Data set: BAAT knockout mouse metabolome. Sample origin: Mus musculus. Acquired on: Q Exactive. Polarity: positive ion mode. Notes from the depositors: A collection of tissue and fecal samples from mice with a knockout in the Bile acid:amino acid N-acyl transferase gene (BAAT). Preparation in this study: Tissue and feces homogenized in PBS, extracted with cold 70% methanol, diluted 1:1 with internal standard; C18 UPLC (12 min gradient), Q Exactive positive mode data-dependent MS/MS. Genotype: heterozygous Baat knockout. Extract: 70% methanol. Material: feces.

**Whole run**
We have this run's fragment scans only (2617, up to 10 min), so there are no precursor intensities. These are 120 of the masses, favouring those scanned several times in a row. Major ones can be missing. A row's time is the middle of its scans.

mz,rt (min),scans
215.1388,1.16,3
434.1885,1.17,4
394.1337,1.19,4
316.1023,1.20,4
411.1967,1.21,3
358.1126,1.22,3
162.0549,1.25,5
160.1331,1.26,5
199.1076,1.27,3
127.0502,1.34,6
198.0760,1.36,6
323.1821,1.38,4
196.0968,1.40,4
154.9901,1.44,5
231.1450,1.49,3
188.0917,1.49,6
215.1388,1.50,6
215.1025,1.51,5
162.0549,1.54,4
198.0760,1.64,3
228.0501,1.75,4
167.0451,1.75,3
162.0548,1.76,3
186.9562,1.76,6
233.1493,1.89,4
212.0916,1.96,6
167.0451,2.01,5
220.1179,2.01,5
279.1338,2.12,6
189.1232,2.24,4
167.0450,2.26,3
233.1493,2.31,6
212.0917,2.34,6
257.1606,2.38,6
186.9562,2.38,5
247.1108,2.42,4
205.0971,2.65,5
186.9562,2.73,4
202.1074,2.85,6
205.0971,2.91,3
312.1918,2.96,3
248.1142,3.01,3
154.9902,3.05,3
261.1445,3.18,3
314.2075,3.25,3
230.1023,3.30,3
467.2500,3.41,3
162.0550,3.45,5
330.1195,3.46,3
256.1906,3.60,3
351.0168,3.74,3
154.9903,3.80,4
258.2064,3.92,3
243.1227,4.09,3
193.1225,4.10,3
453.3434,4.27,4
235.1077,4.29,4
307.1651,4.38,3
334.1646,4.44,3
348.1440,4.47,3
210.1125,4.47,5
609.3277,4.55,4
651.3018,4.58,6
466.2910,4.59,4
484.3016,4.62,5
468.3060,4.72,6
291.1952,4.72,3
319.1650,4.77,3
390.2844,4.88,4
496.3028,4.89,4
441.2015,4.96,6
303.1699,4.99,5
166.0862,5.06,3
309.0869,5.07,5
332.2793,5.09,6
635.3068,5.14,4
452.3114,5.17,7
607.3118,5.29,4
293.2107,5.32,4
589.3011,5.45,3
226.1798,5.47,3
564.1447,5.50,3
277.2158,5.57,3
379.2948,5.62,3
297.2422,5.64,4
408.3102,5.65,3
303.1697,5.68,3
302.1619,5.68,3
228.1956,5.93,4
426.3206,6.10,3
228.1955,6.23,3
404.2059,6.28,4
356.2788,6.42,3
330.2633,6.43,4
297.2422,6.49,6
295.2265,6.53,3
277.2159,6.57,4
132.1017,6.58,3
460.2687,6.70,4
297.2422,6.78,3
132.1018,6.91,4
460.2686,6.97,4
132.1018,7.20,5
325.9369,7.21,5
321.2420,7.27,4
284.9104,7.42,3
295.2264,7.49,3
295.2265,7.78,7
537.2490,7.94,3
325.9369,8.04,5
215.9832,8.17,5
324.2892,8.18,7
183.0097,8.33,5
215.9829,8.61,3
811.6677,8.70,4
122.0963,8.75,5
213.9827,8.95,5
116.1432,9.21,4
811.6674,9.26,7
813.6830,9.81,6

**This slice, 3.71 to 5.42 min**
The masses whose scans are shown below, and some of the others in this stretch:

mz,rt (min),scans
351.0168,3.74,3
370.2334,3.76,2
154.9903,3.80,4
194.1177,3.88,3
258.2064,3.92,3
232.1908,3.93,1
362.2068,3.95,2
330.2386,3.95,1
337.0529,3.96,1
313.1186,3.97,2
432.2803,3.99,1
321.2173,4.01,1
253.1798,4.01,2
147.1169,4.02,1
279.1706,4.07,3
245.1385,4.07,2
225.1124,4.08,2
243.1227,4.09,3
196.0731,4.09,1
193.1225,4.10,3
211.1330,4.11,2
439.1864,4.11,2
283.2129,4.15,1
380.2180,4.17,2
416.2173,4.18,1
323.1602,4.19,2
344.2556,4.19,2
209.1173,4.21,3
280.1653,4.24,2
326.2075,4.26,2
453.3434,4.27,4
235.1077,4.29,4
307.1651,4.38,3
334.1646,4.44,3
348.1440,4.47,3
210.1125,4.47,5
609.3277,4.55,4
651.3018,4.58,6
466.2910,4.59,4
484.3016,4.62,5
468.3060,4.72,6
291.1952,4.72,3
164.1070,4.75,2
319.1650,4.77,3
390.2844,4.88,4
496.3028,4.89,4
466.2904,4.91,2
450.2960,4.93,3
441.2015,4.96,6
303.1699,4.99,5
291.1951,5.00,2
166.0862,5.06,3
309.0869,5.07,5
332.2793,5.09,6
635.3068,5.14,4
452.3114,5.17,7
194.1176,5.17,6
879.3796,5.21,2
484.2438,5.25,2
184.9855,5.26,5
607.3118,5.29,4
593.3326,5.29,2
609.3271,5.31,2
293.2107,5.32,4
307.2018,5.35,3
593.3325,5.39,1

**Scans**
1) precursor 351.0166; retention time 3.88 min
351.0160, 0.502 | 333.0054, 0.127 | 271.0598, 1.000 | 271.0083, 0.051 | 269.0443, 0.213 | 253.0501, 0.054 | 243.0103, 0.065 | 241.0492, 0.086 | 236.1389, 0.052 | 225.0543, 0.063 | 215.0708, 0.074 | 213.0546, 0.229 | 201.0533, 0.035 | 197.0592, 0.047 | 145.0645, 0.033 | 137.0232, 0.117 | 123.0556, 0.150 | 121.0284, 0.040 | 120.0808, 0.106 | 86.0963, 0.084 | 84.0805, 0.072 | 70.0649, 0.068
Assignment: Neutral losses: H2O to 333.0054, SO3 to 271.0598. Low-mass fragments fit 123.0556 C6H7N2O+, 120.0808 C8H10N+, 86.0963 C5H12N+, 84.0805 C5H10N+, 70.0649 C4H8N+.

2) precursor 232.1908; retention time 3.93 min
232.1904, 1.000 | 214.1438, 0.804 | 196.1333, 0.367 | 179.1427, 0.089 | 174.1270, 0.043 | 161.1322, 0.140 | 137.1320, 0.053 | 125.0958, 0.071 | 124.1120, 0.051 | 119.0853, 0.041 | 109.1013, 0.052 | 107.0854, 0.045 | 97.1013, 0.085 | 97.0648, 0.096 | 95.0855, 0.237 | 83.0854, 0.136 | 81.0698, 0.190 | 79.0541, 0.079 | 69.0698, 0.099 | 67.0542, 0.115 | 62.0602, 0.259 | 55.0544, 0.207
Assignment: Ion formula probably C12H26NO3+.
Peak assignments: 232.1904 C12H26NO3+ precursor; 179.1427 C12H19O+; 161.1322 C12H17+; 137.1320 C10H17+; 125.0958 C8H13O+; 124.1120 C8H14N+; 119.0853 C9H11+; 109.1013 C8H13+; 107.0854 C8H11+; 97.1013 C7H13+; 97.0648 C6H9O+; 95.0855 C7H11+; 83.0854 C6H11+; 81.0698 C6H9+; 79.0541 C6H7+; 69.0698 C5H9+; 67.0542 C5H7+; 62.0602 C2H8NO+; 55.0544 C4H7+

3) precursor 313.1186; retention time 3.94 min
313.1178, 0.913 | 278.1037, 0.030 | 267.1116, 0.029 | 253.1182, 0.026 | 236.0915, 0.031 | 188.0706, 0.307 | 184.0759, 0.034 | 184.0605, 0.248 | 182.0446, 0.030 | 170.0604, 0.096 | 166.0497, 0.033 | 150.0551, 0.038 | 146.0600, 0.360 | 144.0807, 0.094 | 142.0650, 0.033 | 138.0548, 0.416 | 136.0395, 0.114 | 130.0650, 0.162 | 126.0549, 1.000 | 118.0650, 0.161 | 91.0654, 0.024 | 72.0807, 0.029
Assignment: Tentatively Calipyridone C, Cc1cc(O)cc(=O)n1C(Cc1c[nH]c2ccccc12)C(=O)O (C17H16N2O4, [M+H]+).
Peak assignments: 313.1178 C17H17N2O4+ precursor; 188.0706 C11H10NO2+; 184.0605 C8H10NO4+; 170.0604 C11H8NO+; 146.0600 C9H8NO+; 144.0807 C10H10N+; 138.0548 C7H8NO2+; 136.0395 C7H6NO2+; 130.0650 C9H8N+; 126.0549 C6H8NO2+; 118.0650 C8H8N+
Chance of each structure for C17H16N2O4 [M+H]+: Calipyridone C, Cc1cc(O)cc(=O)n1C(Cc1c[nH]c2ccccc12)C(=O)O, p=52%; something else, p=48%

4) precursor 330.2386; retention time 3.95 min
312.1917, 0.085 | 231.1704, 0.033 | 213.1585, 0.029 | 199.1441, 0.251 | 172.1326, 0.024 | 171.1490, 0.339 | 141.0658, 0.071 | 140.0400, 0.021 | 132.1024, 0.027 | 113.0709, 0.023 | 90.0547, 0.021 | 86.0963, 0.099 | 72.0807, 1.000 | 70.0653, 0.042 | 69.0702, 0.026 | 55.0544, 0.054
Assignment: Likely formula C16H31N3O4 ([M+H]+, ion C16H32N3O4+).
Peak assignments: 199.1441 C10H19N2O2+; 171.1490 C9H19N2O+; 141.0658 C6H9N2O2+; 86.0963 C5H12N+; 72.0807 C4H10N+; 70.0653 C4H8N+; 55.0544 C4H7+
Chance of each structure for C16H31N3O4 [M+H]+: Val-Val-Leu, CC(C)CC(NC(=O)C(NC(=O)C(N)C(C)C)C(C)C)C(=O)O, p=29%; Val-Val-Ile, CCC(C)C(NC(=O)C(NC(=O)C(N)C(C)C)C(C)C)C(=O)O, p=18%; something else, p=53%

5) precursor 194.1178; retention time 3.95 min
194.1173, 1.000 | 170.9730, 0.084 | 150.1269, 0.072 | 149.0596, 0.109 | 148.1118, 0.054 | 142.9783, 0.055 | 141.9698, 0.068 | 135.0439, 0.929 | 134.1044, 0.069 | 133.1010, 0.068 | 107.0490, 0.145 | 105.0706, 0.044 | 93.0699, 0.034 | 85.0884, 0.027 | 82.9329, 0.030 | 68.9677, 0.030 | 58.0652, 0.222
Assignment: Tentatively (4-carboxyphenyl)methyl-trimethylazanium, C[N+](C)(C)Cc1ccc(C(=O)O)cc1 (C11H16NO2, [M]+).
Peak assignments: 194.1173 C11H16NO2+ precursor; 150.1269 C10H16N+; 149.0596 C9H9O2+; 148.1118 C10H14N+; 135.0439 C8H7O2+; 133.1010 C10H13+; 107.0490 C7H7O+; 105.0706 C8H9+; 58.0652 C3H8N+
Chance of each structure for C11H16NO2 [M]+: (4-carboxyphenyl)methyl-trimethylazanium, C[N+](C)(C)Cc1ccc(C(=O)O)cc1, p=54%; (3-carboxyphenyl)methyl-trimethylazanium, C[N+](C)(C)Cc1cccc(C(=O)O)c1, p=6%; something else, p=40%

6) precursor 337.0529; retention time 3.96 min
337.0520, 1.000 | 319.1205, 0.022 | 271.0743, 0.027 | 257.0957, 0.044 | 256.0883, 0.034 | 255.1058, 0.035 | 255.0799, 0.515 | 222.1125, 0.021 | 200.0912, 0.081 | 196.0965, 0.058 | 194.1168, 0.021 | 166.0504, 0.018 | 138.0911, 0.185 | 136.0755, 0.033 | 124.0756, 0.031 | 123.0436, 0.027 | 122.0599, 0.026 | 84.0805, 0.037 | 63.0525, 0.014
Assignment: Low-mass fragments fit 136.0755 C8H10NO+, 124.0756 C7H10NO+, 123.0436 C7H7O2+, 122.0599 C7H8NO+, 84.0805 C5H10N+.

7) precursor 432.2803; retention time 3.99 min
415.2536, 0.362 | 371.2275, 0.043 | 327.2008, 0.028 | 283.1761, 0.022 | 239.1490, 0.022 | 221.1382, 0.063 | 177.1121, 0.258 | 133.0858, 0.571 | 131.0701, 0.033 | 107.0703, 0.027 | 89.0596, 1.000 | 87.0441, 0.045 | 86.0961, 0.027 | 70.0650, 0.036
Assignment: [M+NH4]+ of C18H38O10, probably Nonaethylene glycol, OCCOCCOCCOCCOCCOCCOCCOCCOCCO.
Peak assignments: 415.2536 C18H39O10+; 371.2275 C16H35O9+ (*OCCOCCOCCOCCOCCOCCOCCOCCO); 221.1382 C10H21O5+ (*CCOCCOCCOCCOCCO); 177.1121 C8H17O4+ (*CCOCCOCCOCCO); 133.0858 C6H13O3+ (*CCOCCOCCO); 89.0596 C4H9O2+ (*CCOCCO); 87.0441 C4H7O2+
Chance of each structure for C18H38O10 [M+NH4]+: Nonaethylene glycol, OCCOCCOCCOCCOCCOCCOCCOCCOCCO, p=87%; something else, p=13%

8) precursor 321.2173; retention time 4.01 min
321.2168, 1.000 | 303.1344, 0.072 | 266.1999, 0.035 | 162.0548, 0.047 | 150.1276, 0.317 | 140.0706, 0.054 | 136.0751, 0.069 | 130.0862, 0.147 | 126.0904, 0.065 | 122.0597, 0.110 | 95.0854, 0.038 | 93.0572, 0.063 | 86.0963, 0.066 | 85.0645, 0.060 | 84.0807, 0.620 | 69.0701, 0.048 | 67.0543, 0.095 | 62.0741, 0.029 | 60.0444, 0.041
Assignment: Formula candidates: C18H29N2O3+, score 0.89. If right, neutral C18H28N2O3, [M+H]+. Assuming C18H29N2O3+: fragment formulas: 162.0548 C9H8NO2+, 150.1276 C10H16N+, 140.0706 C7H10NO2+, 136.0751 C8H10NO+, 130.0862 C6H12NO2+, 126.0904 C7H12NO+, 122.0597 C7H8NO+, 95.0854 C7H11+, 86.0963 C5H12N+, 85.0645 C5H9O+, 84.0807 C5H10N+, 69.0701 C5H9+, 67.0543 C5H7+, 60.0444 C2H6NO+.

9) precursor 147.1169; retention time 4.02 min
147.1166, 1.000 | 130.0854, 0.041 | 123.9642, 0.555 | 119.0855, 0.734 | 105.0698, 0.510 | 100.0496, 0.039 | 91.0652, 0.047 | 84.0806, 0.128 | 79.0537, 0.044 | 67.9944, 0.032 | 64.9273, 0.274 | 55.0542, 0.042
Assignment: Neutral losses: C2H4 to 119.0855, C3H6 to 105.0698. Low-mass fragments fit 119.0855 C9H11+, 105.0698 C8H9+, 79.0537 C6H7+, 55.0542 C4H7+.

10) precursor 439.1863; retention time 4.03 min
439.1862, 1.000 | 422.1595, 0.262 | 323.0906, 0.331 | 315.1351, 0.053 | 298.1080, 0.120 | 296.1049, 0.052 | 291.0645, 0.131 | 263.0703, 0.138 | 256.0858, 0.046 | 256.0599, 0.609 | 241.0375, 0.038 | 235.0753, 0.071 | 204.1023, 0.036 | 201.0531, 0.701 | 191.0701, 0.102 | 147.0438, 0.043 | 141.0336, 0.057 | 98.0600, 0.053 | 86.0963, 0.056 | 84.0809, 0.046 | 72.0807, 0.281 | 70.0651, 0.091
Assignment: Likely formula C24H26N2O6 ([M+H]+, ion C24H27N2O6+).
Peak assignments: 439.1862 C24H27N2O6+ precursor; 422.1595 C24H24NO6+; 323.0906 C19H15O5+; 298.1080 C17H16NO4+; 291.0645 C18H11O4+; 263.0703 C17H11O3+; 256.0599 C14H10NO4+; 235.0753 C16H11O2+; 204.1023 C12H14NO2+; 191.0701 C11H11O3+; 147.0438 C9H7O2+; 98.0600 C5H8NO+; 86.0963 C5H12N+; 84.0809 C5H10N+; 72.0807 C4H10N+; 70.0651 C4H8N+

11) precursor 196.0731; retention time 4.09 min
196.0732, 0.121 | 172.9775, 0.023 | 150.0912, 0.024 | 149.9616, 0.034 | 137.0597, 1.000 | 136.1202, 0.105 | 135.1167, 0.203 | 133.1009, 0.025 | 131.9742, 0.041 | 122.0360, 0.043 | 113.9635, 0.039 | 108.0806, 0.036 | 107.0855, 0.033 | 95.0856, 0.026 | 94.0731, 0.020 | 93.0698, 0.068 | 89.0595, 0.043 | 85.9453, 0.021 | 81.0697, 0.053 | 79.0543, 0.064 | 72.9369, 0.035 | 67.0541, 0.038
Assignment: Formula candidates: C6H15NO4P+, score 0.45. Low-mass fragments fit 137.0597 C8H9O2+, 93.0698 C7H9+, 81.0697 C6H9+, 79.0543 C6H7+.

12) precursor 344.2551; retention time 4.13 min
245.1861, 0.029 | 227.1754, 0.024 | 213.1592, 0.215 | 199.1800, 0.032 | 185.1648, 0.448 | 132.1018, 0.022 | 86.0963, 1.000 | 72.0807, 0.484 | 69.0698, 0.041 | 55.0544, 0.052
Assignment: Likely formula C17H33N3O4 ([M+H]+, ion C17H34N3O4+).
Peak assignments: 213.1592 C11H21N2O2+; 185.1648 C10H21N2O+; 86.0963 C5H12N+; 72.0807 C4H10N+; 69.0698 C5H9+; 55.0544 C4H7+
Chance of each structure for C17H33N3O4 [M+H]+: Val-Ile-Ile, CCC(C)C(NC(=O)C(NC(=O)C(N)C(C)C)C(C)CC)C(=O)O, p=6%; Val-Ile-Leu, CCC(C)C(NC(=O)C(N)C(C)C)C(=O)NC(CC(C)C)C(=O)O, p=4%; Val-Leu-Ile, CCC(C)C(NC(=O)C(CC(C)C)NC(=O)C(N)C(C)C)C(=O)O, p=3%; something else, p=87%

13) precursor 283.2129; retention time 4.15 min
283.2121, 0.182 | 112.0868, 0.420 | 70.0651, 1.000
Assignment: Formula candidates: C14H27N4O2+, score 0.54. If right, neutral C14H26N4O2, [M+H]+. Assuming C14H27N4O2+: peaks explained: 112.0868 C5H10N3+, 70.0651 C4H8N+.

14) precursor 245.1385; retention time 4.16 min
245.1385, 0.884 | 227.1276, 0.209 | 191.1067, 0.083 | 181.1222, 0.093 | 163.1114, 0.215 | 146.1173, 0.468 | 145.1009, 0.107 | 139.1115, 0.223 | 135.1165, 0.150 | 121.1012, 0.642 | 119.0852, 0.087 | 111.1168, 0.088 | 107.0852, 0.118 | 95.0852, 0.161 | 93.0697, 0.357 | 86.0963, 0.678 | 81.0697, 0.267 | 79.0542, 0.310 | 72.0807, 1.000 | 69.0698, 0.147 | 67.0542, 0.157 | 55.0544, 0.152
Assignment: Neutral losses: H2O to 227.1276. Low-mass fragments fit 139.1115 C9H15O+, 135.1165 C10H15+, 121.1012 C9H13+, 111.1168 C8H15+, 107.0852 C8H11+, 95.0852 C7H11+, 93.0697 C7H9+, 86.0963 C5H12N+, 81.0697 C6H9+, 79.0542 C6H7+, 72.0807 C4H10N+, 69.0698 C5H9+, 67.0542 C5H7+, 55.0544 C4H7+.

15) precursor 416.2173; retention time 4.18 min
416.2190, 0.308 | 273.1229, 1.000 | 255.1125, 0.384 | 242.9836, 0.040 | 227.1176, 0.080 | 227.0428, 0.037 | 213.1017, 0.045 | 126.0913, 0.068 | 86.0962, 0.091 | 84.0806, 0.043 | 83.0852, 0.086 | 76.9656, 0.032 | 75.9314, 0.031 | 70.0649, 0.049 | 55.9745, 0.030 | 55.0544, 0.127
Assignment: Ion formula probably C22H30N3O5+.
Peak assignments: 416.2190 C22H30N3O5+ precursor; 273.1229 C15H17N2O3+; 255.1125 C15H15N2O2+; 227.1176 C14H15N2O+; 213.1017 C13H13N2O+; 126.0913 C7H12NO+; 86.0962 C5H12N+; 84.0806 C5H10N+; 83.0852 C6H11+; 70.0649 C4H8N+; 55.0544 C4H7+

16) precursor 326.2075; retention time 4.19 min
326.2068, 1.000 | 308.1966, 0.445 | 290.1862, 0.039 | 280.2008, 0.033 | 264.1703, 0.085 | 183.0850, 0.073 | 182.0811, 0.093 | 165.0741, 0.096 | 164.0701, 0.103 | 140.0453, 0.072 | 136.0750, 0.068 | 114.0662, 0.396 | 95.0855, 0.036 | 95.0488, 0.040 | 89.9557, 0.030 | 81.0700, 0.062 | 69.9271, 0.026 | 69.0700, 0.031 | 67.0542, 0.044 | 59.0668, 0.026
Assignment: Ion formula probably C16H28N3O4+. This scan alone may not settle the call.
Peak assignments: 326.2068 C16H28N3O4+ precursor; 308.1966 C16H26N3O3+; 290.1862 C16H24N3O2+; 280.2008 C15H26N3O2+; 264.1703 C14H22N3O2+; 182.0811 C9H12NO3+; 164.0701 C9H10NO2+; 140.0453 C5H6N3O2+; 136.0750 C8H10NO+; 114.0662 C4H8N3O+; 95.0855 C7H11+; 95.0488 C6H7O+; 81.0700 C6H9+; 69.0700 C5H9+; 67.0542 C5H7+

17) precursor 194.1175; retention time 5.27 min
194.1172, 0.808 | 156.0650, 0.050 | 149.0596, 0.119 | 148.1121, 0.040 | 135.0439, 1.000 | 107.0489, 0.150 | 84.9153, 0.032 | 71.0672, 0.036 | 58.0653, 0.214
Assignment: Tentatively (4-carboxyphenyl)methyl-trimethylazanium, C[N+](C)(C)Cc1ccc(C(=O)O)cc1 (C11H16NO2, [M]+).
Peak assignments: 194.1172 C11H16NO2+ precursor; 149.0596 C9H9O2+; 135.0439 C8H7O2+; 107.0489 C7H7O+; 58.0653 C3H8N+
Chance of each structure for C11H16NO2 [M]+: (4-carboxyphenyl)methyl-trimethylazanium, C[N+](C)(C)Cc1ccc(C(=O)O)cc1, p=56%; (3-carboxyphenyl)methyl-trimethylazanium, C[N+](C)(C)Cc1cccc(C(=O)O)c1, p=6%; something else, p=38%

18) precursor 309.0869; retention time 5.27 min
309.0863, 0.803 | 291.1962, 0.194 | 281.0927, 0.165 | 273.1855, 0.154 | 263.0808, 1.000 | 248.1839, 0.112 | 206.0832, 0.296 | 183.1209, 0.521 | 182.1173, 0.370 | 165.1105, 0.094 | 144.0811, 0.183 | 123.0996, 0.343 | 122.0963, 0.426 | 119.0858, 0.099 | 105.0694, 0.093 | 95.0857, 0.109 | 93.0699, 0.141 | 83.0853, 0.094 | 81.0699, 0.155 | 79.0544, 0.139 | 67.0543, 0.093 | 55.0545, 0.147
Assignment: Tentatively Flazin, O=C(O)c1cc2c([nH]c3ccccc32)c(-c2ccc(CO)o2)n1 or a related isomer (C17H12N2O4, [M+H]+).

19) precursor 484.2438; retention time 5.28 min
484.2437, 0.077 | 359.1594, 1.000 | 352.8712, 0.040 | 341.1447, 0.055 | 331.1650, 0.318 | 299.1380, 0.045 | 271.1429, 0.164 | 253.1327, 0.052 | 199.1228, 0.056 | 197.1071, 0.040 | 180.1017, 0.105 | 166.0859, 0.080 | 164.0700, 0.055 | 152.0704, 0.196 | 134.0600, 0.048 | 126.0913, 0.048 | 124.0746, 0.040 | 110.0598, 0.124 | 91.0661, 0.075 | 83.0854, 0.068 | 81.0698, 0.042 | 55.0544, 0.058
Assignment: Likely formula C26H33N3O6 ([M+H]+, ion C26H34N3O6+).
Peak assignments: 484.2437 C26H34N3O6+ precursor; 359.1594 C19H23N2O5+; 331.1650 C18H23N2O4+; 299.1380 C17H19N2O3+; 271.1429 C16H19N2O2+; 253.1327 C16H17N2O+; 199.1228 C13H15N2+; 180.1017 C10H14NO2+; 166.0859 C9H12NO2+; 164.0700 C9H10NO2+; 152.0704 C8H10NO2+; 134.0600 C8H8NO+; 126.0913 C7H12NO+; 124.0746 C7H10NO+; 110.0598 C6H8NO+; 83.0854 C6H11+; 81.0698 C6H9+; 55.0544 C4H7+

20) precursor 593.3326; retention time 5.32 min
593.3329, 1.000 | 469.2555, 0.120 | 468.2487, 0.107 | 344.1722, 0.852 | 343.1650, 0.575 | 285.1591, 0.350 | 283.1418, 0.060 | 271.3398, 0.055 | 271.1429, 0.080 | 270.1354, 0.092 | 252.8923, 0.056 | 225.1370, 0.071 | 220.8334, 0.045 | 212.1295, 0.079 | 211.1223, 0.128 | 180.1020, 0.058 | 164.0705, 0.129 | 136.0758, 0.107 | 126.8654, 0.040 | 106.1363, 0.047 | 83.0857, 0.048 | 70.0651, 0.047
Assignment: Likely formula C33H44N4O6 ([M+H]+, ion C33H45N4O6+).
Peak assignments: 593.3329 C33H45N4O6+ precursor; 469.2555 C26H35N3O5+•; 468.2487 C26H34N3O5+; 344.1722 C19H24N2O4+•; 343.1650 C19H23N2O4+; 285.1591 C17H21N2O2+; 271.1429 C16H19N2O2+; 270.1354 C16H18N2O2+•; 211.1223 C14H15N2+; 180.1020 C10H14NO2+; 164.0705 C9H10NO2+; 136.0758 C8H10NO+; 83.0857 C6H11+; 70.0651 C4H8N+
Chance of each structure for C33H44N4O6 [M+H]+: CCC1=C(C)C(CC2=NC(=Cc3[nH]c(CC4NC(=O)C(C)C4CC)c(C)c3CCC(=O)O)C(CCC(=O)O)=C2C)NC1=O (in silico), p=17%; something else, p=83%

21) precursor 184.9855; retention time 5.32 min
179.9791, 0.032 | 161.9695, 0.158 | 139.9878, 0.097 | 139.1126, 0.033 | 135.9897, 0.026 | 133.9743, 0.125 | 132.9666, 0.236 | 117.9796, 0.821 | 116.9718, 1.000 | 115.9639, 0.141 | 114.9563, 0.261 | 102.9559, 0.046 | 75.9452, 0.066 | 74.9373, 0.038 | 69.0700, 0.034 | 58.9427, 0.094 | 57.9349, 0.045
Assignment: Reads as inorganic or metal-containing ion.

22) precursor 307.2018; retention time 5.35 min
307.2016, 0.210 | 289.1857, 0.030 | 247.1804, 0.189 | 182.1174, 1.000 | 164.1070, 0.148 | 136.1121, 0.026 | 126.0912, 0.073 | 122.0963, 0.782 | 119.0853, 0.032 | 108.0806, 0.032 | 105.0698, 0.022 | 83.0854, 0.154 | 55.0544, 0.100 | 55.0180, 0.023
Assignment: Ion formula probably C17H27N2O3+.
Peak assignments: 307.2016 C17H27N2O3+ precursor; 247.1804 C15H23N2O+; 182.1174 C10H16NO2+; 164.1070 C10H14NO+; 126.0912 C7H12NO+; 122.0963 C8H12N+; 83.0854 C6H11+; 55.0544 C4H7+

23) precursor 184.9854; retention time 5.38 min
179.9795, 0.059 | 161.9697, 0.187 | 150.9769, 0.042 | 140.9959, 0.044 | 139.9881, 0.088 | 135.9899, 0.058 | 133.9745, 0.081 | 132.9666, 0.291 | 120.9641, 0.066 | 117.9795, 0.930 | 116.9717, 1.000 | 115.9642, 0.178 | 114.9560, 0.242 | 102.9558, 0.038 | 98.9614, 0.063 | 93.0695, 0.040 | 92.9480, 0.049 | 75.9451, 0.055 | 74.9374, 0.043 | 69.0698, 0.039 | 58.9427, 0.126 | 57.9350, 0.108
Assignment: Reads as inorganic or metal-containing ion.

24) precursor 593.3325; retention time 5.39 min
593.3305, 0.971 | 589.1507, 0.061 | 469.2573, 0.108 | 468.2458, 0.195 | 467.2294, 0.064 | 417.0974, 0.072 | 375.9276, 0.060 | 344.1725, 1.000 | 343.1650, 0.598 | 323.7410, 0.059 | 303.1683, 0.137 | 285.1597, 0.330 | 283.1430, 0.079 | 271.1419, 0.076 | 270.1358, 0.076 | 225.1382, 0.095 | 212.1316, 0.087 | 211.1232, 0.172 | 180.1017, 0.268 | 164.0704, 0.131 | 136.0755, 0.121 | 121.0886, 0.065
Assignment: Likely formula C33H44N4O6 ([M+H]+, ion C33H45N4O6+).
Peak assignments: 593.3305 C33H45N4O6+ precursor; 469.2573 C28H37O6+; 467.2294 C25H31N4O5+; 344.1725 C19H24N2O4+•; 343.1650 C19H23N2O4+; 285.1597 C17H21N2O2+; 283.1430 C17H19N2O2+; 225.1382 C15H17N2+; 211.1232 C14H15N2+; 180.1017 C10H14NO2+; 164.0704 C9H10NO2+; 136.0755 C8H10NO+
Chance of each structure for C33H44N4O6 [M+H]+: CCC1=C(C)C(CC2=NC(=Cc3[nH]c(CC4NC(=O)C(C)C4CC)c(C)c3CCC(=O)O)C(CCC(=O)O)=C2C)NC1=O (in silico), p=17%; something else, p=83%

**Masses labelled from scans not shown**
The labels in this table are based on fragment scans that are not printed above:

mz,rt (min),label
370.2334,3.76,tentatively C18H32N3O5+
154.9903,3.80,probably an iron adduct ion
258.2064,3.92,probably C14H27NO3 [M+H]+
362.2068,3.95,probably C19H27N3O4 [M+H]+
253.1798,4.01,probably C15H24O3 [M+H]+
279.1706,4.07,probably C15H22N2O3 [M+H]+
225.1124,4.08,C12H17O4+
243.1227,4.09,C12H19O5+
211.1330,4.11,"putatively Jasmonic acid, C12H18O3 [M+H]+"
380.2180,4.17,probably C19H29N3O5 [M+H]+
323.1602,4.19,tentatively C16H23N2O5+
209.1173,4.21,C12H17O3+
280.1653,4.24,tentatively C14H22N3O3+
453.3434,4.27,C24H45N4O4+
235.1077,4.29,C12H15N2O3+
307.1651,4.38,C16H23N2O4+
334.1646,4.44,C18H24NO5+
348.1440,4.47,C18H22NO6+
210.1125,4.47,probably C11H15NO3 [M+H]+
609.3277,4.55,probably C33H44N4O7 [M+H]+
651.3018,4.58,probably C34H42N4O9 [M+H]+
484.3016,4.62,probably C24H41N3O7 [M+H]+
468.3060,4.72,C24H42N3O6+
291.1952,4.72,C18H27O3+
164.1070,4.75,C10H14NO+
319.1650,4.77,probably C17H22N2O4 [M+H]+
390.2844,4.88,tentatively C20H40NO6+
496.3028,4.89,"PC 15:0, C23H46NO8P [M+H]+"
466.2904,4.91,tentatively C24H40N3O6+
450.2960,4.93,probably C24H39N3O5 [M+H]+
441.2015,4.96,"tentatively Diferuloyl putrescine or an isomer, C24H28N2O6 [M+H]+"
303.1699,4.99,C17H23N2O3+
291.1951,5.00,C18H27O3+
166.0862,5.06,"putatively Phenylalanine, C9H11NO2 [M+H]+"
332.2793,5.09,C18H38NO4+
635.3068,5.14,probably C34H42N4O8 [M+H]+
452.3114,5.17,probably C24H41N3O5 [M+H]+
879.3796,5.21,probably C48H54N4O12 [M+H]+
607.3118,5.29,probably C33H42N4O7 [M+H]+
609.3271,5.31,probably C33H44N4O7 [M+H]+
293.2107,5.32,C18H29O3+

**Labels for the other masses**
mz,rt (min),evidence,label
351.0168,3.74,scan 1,unlabelled
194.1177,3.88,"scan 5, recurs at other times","tentatively (4-carboxyphenyl)methyl-trimethylazanium, C11H16NO2 [M]+, usually a lab contaminant (perhaps background, or a peak's tail)"
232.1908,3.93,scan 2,tentatively C12H26NO3+
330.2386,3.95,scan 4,probably C16H31N3O4 [M+H]+
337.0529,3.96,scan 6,unlabelled
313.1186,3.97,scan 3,"tentatively Calipyridone C, C17H16N2O4 [M+H]+"
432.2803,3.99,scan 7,"likely Nonaethylene glycol, C18H38O10 [M+NH4]+, usually a lab contaminant"
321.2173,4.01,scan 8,unlabelled
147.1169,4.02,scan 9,unlabelled
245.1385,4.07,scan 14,unlabelled
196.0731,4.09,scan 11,unlabelled
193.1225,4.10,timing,probably [M+H-H2O]+ of the molecule that gives 211.1330 (putatively Jasmonic acid)
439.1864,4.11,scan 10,probably C24H26N2O6 [M+H]+
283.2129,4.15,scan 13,unlabelled
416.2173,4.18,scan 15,tentatively C22H30N3O5+
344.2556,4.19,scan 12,probably C17H33N3O4 [M+H]+
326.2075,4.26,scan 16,tentatively C16H28N3O4+
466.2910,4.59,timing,probably [M+H-H2O]+ of the molecule that gives 484.3016 (C24H41N3O7)
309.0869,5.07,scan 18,"tentatively Flazin or an isomer, C17H12N2O4 [M+H]+"
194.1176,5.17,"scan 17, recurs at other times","tentatively (4-carboxyphenyl)methyl-trimethylazanium, C11H16NO2 [M]+, usually a lab contaminant (perhaps background, or a peak's tail)"
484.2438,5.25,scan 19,probably C26H33N3O6 [M+H]+
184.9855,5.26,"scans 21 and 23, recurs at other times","probably an inorganic or metal-containing ion (perhaps background, or a peak's tail)"
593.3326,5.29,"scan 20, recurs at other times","probably C33H44N4O6 [M+H]+ (perhaps background, or a peak's tail)"
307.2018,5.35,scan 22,tentatively C17H27N2O3+
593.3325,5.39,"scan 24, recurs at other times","probably C33H44N4O6 [M+H]+ (perhaps background, or a peak's tail)"

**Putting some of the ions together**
- At 4.11 min, 2 masses probably come from one molecule, putatively Jasmonic acid (C12H18O3): 211.1330 [M+H]+ and 193.1225 [M+H-H2O]+.
- At 4.62 min, 2 masses probably come from one molecule, C24H41N3O7: 484.3016 [M+H]+ and 466.2910 [M+H-H2O]+.